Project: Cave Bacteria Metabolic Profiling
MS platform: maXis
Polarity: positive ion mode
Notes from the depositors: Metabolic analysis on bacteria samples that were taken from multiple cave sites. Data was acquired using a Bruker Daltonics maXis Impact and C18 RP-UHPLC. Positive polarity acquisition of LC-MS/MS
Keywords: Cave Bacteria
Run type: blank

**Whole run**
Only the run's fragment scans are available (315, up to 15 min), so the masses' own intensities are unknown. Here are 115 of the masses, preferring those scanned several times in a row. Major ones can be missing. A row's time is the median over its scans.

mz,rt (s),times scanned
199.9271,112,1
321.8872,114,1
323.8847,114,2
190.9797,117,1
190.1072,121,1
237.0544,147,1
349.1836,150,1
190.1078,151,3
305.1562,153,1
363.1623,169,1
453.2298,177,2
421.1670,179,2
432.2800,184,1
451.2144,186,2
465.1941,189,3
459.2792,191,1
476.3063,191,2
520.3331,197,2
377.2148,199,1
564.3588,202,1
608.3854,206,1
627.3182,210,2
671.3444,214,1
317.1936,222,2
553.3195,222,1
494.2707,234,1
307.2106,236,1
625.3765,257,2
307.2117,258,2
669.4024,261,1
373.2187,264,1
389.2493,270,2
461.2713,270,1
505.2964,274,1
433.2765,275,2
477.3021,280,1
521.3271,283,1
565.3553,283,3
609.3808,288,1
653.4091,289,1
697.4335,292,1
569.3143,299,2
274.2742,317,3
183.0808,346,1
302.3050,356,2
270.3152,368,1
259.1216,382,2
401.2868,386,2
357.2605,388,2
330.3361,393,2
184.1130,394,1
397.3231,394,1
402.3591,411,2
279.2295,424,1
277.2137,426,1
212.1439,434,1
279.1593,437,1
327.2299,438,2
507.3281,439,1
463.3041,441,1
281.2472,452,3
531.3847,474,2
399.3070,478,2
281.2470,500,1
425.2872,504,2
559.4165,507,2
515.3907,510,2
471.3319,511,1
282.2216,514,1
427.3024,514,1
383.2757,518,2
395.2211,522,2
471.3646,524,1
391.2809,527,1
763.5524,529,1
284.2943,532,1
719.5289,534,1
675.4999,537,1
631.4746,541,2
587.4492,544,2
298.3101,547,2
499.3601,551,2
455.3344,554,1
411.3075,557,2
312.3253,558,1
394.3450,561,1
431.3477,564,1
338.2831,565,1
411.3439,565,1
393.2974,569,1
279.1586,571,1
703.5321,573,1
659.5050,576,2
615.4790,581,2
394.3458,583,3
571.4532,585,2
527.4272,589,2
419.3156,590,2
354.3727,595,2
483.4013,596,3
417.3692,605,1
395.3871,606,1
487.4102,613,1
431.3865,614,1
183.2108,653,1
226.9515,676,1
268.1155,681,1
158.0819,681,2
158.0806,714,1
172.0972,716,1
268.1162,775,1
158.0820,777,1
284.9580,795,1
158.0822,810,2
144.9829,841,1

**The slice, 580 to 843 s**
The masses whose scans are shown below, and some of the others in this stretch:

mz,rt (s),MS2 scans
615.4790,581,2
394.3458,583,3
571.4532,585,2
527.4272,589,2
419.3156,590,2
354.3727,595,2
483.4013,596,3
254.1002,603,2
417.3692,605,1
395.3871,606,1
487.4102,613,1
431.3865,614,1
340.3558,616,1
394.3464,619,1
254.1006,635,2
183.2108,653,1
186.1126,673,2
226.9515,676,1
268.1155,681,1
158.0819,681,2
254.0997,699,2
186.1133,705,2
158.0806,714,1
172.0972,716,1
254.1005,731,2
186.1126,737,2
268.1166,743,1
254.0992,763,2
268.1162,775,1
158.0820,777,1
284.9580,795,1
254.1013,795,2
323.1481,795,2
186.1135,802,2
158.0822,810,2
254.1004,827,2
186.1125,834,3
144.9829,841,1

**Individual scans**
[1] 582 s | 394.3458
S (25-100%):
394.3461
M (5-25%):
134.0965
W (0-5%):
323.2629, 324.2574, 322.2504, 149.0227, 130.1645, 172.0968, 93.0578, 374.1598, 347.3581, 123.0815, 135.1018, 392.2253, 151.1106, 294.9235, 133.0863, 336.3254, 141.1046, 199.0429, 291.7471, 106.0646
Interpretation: Tentatively DODPA, CC(C)(C)CC(C)(C)c1ccc(Nc2ccc(C(C)(C)CC(C)(C)C)cc2)cc1 (C28H43N, [M+H]+). Confidence 0.57. Likely class: Benzene and substituted derivatives.
Candidates for C28H43N [M+H]+, with the chance of each:
- DODPA, CC(C)(C)CC(C)(C)c1ccc(Nc2ccc(C(C)(C)CC(C)(C)C)cc2)cc1, p=57%
- CCC(C)CC(C)(C)c1ccc(Nc2ccc(C(C)(C)CC(C)(C)C)cc2)cc1, p=5%
- not listed, p=38%
Annotated peaks:
- 394.3461 C28H44N+ precursor
- 322.2504 C23H32N+ loss of C5H12
- 134.0965 C9H12N+
- 106.0646 C7H8N+

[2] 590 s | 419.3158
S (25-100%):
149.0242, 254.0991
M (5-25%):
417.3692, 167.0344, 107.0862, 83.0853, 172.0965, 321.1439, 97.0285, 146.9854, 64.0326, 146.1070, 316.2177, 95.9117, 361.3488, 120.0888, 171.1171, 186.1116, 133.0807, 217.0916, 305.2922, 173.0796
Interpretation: Tentative composition C26H43O4+. Confidence 0.87. Likely class: Benzene and substituted derivatives.
Candidates for C26H42O4 [M+H]+, with the chance of each:
- Diisononyl phthalate, CC(C)CCCCCCOC(=O)c1ccccc1C(=O)OCCCCCCC(C)C, p=4%
- Octyl decyl phthalate, CCCCCCCCCCOC(=O)c1ccccc1C(=O)OCCCCCCCC, p=3%
- bis(2-ethylheptyl) benzene-1,2-dicarboxylate, CCCCCC(CC)COC(=O)c1ccccc1C(=O)OCC(CC)CCCCC, p=3%
- not listed, p=90%
Annotated peaks:
- 173.0796 C8H13O4+
- 171.1171 C13H15+
- 167.0344 C8H7O4+
- 149.0242 C8H5O3+
- 107.0862 C8H11+
- 97.0285 C5H5O2+
- 83.0853 C6H11+

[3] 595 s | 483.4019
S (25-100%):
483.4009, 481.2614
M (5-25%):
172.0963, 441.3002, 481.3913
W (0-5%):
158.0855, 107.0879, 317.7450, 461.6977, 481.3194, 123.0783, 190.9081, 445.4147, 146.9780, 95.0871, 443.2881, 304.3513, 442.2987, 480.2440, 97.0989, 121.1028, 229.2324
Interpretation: Small ions: 121.1028 C9H13+, 95.0871 C7H11+. No confident formula. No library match.

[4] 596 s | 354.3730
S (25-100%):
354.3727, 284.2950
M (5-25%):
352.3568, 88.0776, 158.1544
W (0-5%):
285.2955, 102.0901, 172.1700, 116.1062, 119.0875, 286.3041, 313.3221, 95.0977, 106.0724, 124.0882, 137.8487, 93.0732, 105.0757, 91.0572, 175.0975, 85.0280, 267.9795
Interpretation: Likely amylamine-C18:0, CCCCCCCCCCCCCCCCCC(=O)NCCCCC or a close isomer (C23H47NO, [M+H]+). Confidence 0.75.
Candidates for C23H47NO [M+H]+, with the chance of each:
- amylamine-C18:0, CCCCCCCCCCCCCCCCCC(=O)NCCCCC, p=14%
- N-(3-methylbutyl)octadecanamide, CCCCCCCCCCCCCCCCCC(=O)NCCC(C)C, p=9%
- N-undecyldodecanamide, CCCCCCCCCCCNC(=O)CCCCCCCCCCC, p=7%
- not listed, p=70%
Annotated peaks:
- 354.3727 C23H48NO+ precursor
- 284.2950 C18H38NO+ loss of C5H10
- 172.1700 C10H22NO+
- 158.1544 C9H20NO+
- 116.1062 C6H14NO+
- 102.0901 C5H12NO+
- 88.0776 C4H10NO+

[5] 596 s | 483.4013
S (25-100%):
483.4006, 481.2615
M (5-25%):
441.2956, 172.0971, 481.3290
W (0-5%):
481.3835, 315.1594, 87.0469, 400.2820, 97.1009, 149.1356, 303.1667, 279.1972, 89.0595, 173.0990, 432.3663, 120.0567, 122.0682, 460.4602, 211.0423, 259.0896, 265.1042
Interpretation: Small ions: 97.1009 C7H13+, 89.0595 C4H9O2+. No confident formula. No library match.

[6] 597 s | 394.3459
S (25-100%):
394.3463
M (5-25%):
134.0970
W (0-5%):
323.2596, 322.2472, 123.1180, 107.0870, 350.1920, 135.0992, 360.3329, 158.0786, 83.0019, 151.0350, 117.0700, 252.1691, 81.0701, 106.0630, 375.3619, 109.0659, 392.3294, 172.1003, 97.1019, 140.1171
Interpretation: Tentatively DODPA, CC(C)(C)CC(C)(C)c1ccc(Nc2ccc(C(C)(C)CC(C)(C)C)cc2)cc1 (C28H43N, [M+H]+). Confidence 0.52. Likely class: Benzene and substituted derivatives.
Candidates for C28H43N [M+H]+, with the chance of each:
- DODPA, CC(C)(C)CC(C)(C)c1ccc(Nc2ccc(C(C)(C)CC(C)(C)C)cc2)cc1, p=52%
- CCC(C)CC(C)(C)c1ccc(Nc2ccc(C(C)(C)CC(C)(C)C)cc2)cc1, p=7%
- not listed, p=41%
Annotated peaks:
- 394.3463 C28H44N+ precursor
- 134.0970 C9H12N+
- 123.1180 C9H15+
- 117.0700 C9H9+
- 107.0870 C8H11+
- 97.1019 C7H13+
- 81.0701 C6H9+

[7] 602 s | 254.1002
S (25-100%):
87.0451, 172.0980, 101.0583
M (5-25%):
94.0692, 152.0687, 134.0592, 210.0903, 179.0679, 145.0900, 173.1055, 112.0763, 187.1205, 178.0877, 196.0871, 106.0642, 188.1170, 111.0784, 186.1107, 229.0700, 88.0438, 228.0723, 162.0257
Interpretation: Tentative composition C10H17NNaO5+. A better scan would help confirm this. Confidence 0.72.
Candidates for C10H17NO5 [M+Na]+, with the chance of each:
- 2-[acetyl(2-acetyloxyethyl)amino]ethyl acetate, CC(=O)OCCN(CCOC(C)=O)C(C)=O, p=32%
- not listed, p=68%
Annotated peaks:
- 179.0679 C8H12NaO3+ loss of C2H5NO2
- 178.0877 C10H12NO2+
- 172.0980 C8H14NO3+ loss of C2H3NaO2
- 152.0687 C6H11NNaO2+
- 112.0763 C6H10NO+
- 111.0784 C5H12NaO+
- 101.0583 C5H9O2+
- 87.0451 C4H7O2+

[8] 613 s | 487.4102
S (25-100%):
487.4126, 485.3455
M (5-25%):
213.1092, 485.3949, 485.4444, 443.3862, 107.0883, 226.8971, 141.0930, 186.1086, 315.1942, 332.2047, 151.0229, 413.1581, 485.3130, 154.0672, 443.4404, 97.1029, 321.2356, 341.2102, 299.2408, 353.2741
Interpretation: Small ions: 141.0930 C8H13O2+, 97.1029 C7H13+. No confident formula. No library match.

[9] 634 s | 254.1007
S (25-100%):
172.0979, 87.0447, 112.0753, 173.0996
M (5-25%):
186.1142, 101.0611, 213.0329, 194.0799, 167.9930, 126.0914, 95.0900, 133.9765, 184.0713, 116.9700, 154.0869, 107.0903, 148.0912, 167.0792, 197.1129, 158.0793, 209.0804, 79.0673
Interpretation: Tentatively 2-[acetyl(2-acetyloxyethyl)amino]ethyl acetate, CC(=O)OCCN(CCOC(C)=O)C(C)=O (C10H17NO5, [M+Na]+). A better scan would help confirm this. Confidence 0.54.
Candidates for C10H17NO5 [M+Na]+, with the chance of each:
- 2-[acetyl(2-acetyloxyethyl)amino]ethyl acetate, CC(=O)OCCN(CCOC(C)=O)C(C)=O, p=54%
- not listed, p=46%
Annotated peaks:
- 209.0804 C9H14NaO4+ loss of CH3NO
- 194.0799 C8H13NNaO3+ loss of C2H4O2
- 186.1142 C9H16NO3+ loss of CHNaO2
- 172.0979 C8H14NO3+ loss of C2H3NaO2
- 158.0793 C5H13NNaO3+ loss of C5H4O2
- 154.0869 C8H12NO2+
- 126.0914 C7H12NO+
- 112.0753 C6H10NO+
- 101.0611 C5H9O2+
- 87.0447 C4H7O2+

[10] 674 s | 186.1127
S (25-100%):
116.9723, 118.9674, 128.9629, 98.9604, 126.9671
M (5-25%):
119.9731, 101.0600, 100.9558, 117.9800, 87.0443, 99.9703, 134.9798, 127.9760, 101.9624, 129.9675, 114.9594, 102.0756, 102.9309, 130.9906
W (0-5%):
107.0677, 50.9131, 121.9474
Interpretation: Likely inorganic or metal-containing ion. A better scan would help confirm this. Confidence 0.78.

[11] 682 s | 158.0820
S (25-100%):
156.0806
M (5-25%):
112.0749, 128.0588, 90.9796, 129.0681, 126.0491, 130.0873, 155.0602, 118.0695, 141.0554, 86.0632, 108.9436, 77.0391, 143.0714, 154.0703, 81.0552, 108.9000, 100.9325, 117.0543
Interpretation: The ion is C7H12NO3+. A better scan would help confirm this. Some main peaks are unassigned, so the spectrum may be mixed.

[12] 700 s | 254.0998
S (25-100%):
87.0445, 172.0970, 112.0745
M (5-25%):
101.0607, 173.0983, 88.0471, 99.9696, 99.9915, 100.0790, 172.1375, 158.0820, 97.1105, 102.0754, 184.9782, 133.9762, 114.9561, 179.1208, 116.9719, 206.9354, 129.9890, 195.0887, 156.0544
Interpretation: C10H17NNaO5+; most likely C10H17NO5 as [M+Na]+. No structure assigned. Confidence 0.75. Likely class: Carboxylic acids and derivatives. A better scan would help confirm this.
Candidates for C10H17NO5 [M+Na]+, with the chance of each:
- 2-[acetyl(2-acetyloxyethyl)amino]ethyl acetate, CC(=O)OCCN(CCOC(C)=O)C(C)=O, p=37%
- not listed, p=63%
Annotated peaks:
- 172.0970 C8H14NO3+ loss of C2H3NaO2
- 158.0820 C7H12NO3+ loss of C3H5NaO2
- 101.0607 C5H9O2+
- 87.0445 C4H7O2+

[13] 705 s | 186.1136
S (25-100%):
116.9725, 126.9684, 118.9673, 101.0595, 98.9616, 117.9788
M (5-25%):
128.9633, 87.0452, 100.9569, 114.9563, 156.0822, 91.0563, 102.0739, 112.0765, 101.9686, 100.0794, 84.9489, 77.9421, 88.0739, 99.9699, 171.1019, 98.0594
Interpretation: Tentative composition C9H16NO3+. This spectrum alone may not be enough to confirm it. Some main peaks are unassigned, so the spectrum may be mixed.

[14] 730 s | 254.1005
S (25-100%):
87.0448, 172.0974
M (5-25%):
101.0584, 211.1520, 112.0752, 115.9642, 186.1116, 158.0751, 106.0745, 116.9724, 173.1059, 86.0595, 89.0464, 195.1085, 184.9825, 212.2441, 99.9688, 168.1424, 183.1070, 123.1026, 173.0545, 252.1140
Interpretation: Tentatively 2-[acetyl(2-acetyloxyethyl)amino]ethyl acetate, CC(=O)OCCN(CCOC(C)=O)C(C)=O (C10H17NO5, [M+Na]+). A better scan would help confirm this. Confidence 0.59.
Candidates for C10H17NO5 [M+Na]+, with the chance of each:
- 2-[acetyl(2-acetyloxyethyl)amino]ethyl acetate, CC(=O)OCCN(CCOC(C)=O)C(C)=O, p=59%
- not listed, p=41%
Annotated peaks:
- 172.0974 C8H14NO3+ loss of C2H3NaO2
- 101.0584 C5H9O2+
- 87.0448 C4H7O2+
- 86.0595 C4H8NO+

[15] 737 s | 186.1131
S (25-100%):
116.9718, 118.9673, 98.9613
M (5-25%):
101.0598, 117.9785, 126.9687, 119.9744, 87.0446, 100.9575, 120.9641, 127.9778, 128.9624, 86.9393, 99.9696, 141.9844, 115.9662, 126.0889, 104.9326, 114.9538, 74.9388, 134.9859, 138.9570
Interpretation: Tentative composition C9H16NO3+. This spectrum alone may not be enough to confirm it. Some main peaks are unassigned, so the spectrum may be mixed.

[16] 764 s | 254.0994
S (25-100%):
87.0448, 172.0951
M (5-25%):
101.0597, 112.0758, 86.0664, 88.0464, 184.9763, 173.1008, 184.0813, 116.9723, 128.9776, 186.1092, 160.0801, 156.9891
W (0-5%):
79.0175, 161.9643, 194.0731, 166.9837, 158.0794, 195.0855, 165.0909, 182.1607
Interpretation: Tentatively 2-[acetyl(2-acetyloxyethyl)amino]ethyl acetate, CC(=O)OCCN(CCOC(C)=O)C(C)=O (C10H17NO5, [M+Na]+). Confidence 0.58.
Candidates for C10H17NO5 [M+Na]+, with the chance of each:
- 2-[acetyl(2-acetyloxyethyl)amino]ethyl acetate, CC(=O)OCCN(CCOC(C)=O)C(C)=O, p=58%
- not listed, p=42%
Annotated peaks:
- 165.0909 C10H13O2+
- 128.9776 C2H2NaO5+
- 112.0758 C6H10NO+
- 101.0597 C5H9O2+
- 87.0448 C4H7O2+
- 79.0175 C5H3O+

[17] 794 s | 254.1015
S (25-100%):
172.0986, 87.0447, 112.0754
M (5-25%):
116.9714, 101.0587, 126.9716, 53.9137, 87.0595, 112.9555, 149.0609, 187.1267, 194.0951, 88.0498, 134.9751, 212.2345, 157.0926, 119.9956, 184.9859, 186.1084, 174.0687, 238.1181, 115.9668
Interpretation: C10H17NNaO5+; most likely C10H17NO5 as [M+Na]+. No structure assigned. Confidence 0.73. Likely class: Carboxylic acids and derivatives. A better scan would help confirm this.
Candidates for C10H17NO5 [M+Na]+, with the chance of each:
- 2-[acetyl(2-acetyloxyethyl)amino]ethyl acetate, CC(=O)OCCN(CCOC(C)=O)C(C)=O, p=37%
- not listed, p=63%
Annotated peaks:
- 172.0986 C8H14NO3+ loss of C2H3NaO2
- 149.0609 C9H9O2+
- 112.0754 C6H10NO+
- 101.0587 C5H9O2+
- 87.0447 C4H7O2+

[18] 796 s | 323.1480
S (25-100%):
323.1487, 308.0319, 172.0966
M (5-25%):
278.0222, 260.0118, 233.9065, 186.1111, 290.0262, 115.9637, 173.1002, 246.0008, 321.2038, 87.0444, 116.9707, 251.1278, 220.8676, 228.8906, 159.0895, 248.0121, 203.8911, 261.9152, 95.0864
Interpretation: Small ions: 95.0864 C7H11+, 87.0444 C4H7O2+. No confident formula. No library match.

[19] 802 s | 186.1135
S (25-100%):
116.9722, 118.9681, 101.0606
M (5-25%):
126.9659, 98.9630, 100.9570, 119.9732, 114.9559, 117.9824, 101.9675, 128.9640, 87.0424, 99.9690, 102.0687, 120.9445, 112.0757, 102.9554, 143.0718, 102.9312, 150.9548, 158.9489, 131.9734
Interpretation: Tentative composition C9H16NO3+. This spectrum alone may not be enough to confirm it. Some main peaks are unassigned, so the spectrum may be mixed.

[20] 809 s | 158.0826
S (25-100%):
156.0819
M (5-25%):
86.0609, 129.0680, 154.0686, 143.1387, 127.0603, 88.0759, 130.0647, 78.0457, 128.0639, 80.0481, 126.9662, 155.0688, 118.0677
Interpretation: Tentative composition C7H12NO3+. A better scan would help confirm this. Some main peaks are unassigned, so the spectrum may be mixed.

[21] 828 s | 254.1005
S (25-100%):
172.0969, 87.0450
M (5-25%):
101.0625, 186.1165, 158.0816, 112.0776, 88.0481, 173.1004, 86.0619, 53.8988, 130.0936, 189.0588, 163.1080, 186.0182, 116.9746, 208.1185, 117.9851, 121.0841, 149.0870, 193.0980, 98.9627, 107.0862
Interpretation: Tentatively 2-[acetyl(2-acetyloxyethyl)amino]ethyl acetate, CC(=O)OCCN(CCOC(C)=O)C(C)=O (C10H17NO5, [M+Na]+). Confidence 0.58.
Candidates for C10H17NO5 [M+Na]+, with the chance of each:
- 2-[acetyl(2-acetyloxyethyl)amino]ethyl acetate, CC(=O)OCCN(CCOC(C)=O)C(C)=O, p=58%
- not listed, p=42%
Annotated peaks:
- 172.0969 C8H14NO3+ loss of C2H3NaO2
- 163.1080 C9H16NaO+ loss of CHNO4
- 158.0816 C7H12NO3+ loss of C3H5NaO2
- 121.0841 C5H13O3+
- 112.0776 C6H10NO+
- 107.0862 C8H11+
- 87.0450 C4H7O2+
- 86.0619 C4H8NO+

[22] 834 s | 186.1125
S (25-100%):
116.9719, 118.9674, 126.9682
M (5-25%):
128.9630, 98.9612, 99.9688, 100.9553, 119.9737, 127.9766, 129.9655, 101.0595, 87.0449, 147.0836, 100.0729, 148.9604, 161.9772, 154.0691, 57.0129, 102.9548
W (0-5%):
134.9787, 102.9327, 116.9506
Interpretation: Tentative composition C9H16NO3+. A better scan would help confirm this. Some main peaks are unassigned, so the spectrum may be mixed.

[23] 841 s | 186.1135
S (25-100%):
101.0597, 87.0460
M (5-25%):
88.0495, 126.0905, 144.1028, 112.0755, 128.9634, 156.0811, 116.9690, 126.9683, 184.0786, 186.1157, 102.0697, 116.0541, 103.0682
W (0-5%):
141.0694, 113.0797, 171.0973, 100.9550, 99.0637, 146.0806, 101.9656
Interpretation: The ion is C9H16NO3+. A better scan would help confirm this. Confidence 0.97.
Annotated peaks:
- 144.1028 C7H14NO2+ loss of C2H2O
- 126.0905 C7H12NO+ loss of C2H4O2
- 112.0755 C6H10NO+ loss of C3H6O2
- 101.0597 C5H9O2+ loss of C4H7NO
- 87.0460 C4H7O2+ loss of C5H9NO

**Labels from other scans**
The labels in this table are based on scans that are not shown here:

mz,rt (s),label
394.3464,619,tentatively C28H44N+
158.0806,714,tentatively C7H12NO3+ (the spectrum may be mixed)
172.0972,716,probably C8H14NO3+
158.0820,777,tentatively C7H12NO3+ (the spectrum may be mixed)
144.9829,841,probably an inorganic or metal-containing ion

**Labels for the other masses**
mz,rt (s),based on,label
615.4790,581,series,"probably an ethoxylated polymer, one of a series 44.026 Da apart in neutral mass"
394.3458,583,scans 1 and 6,"tentatively DODPA, C28H43N [M+H]+, usually a lab contaminant"
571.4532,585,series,"probably an ethoxylated polymer, one of a series 44.026 Da apart in neutral mass"
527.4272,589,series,"probably an ethoxylated polymer, one of a series 44.026 Da apart in neutral mass"
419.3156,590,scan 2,tentatively C26H43O4+
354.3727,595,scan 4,"likely amylamine-C18:0 or an isomer, C23H47NO [M+H]+"
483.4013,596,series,"probably an ethoxylated polymer, one of a series 44.026 Da apart in neutral mass"
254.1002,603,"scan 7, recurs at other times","tentatively C10H17NNaO5+ (perhaps background, or a peak's tail)"
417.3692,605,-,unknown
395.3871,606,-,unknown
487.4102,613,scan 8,unknown
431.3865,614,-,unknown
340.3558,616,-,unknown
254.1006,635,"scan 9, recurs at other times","tentatively 2-[acetyl(2-acetyloxyethyl)amino]ethyl acetate, C10H17NO5 [M+Na]+, usually a lab contaminant (perhaps background, or a peak's tail)"
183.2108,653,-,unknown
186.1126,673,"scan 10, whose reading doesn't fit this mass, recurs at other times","unknown (perhaps background, or a peak's tail)"
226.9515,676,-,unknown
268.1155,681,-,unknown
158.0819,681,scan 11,probably C7H12NO3+ (the spectrum may be mixed)
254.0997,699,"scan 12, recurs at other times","probably C10H17NO5 [M+Na]+ (perhaps background, or a peak's tail)"
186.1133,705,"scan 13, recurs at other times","tentatively C9H16NO3+ (the spectrum may be mixed) (perhaps background, or a peak's tail)"
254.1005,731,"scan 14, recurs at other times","tentatively 2-[acetyl(2-acetyloxyethyl)amino]ethyl acetate, C10H17NO5 [M+Na]+, usually a lab contaminant (perhaps background, or a peak's tail)"
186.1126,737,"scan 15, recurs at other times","tentatively C9H16NO3+ (the spectrum may be mixed) (perhaps background, or a peak's tail)"
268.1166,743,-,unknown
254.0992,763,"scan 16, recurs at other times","tentatively 2-[acetyl(2-acetyloxyethyl)amino]ethyl acetate, C10H17NO5 [M+Na]+, usually a lab contaminant (perhaps background, or a peak's tail)"
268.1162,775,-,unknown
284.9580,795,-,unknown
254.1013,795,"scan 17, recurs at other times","probably C10H17NO5 [M+Na]+ (perhaps background, or a peak's tail)"
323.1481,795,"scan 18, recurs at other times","unknown (perhaps background, or a peak's tail)"
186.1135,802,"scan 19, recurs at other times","tentatively C9H16NO3+ (the spectrum may be mixed) (perhaps background, or a peak's tail)"
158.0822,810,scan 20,tentatively C7H12NO3+ (the spectrum may be mixed)
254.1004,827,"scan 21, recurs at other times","tentatively 2-[acetyl(2-acetyloxyethyl)amino]ethyl acetate, C10H17NO5 [M+Na]+, usually a lab contaminant (perhaps background, or a peak's tail)"
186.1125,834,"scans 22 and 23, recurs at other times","tentatively C9H16NO3+ (the spectrum may be mixed) (perhaps background, or a peak's tail)"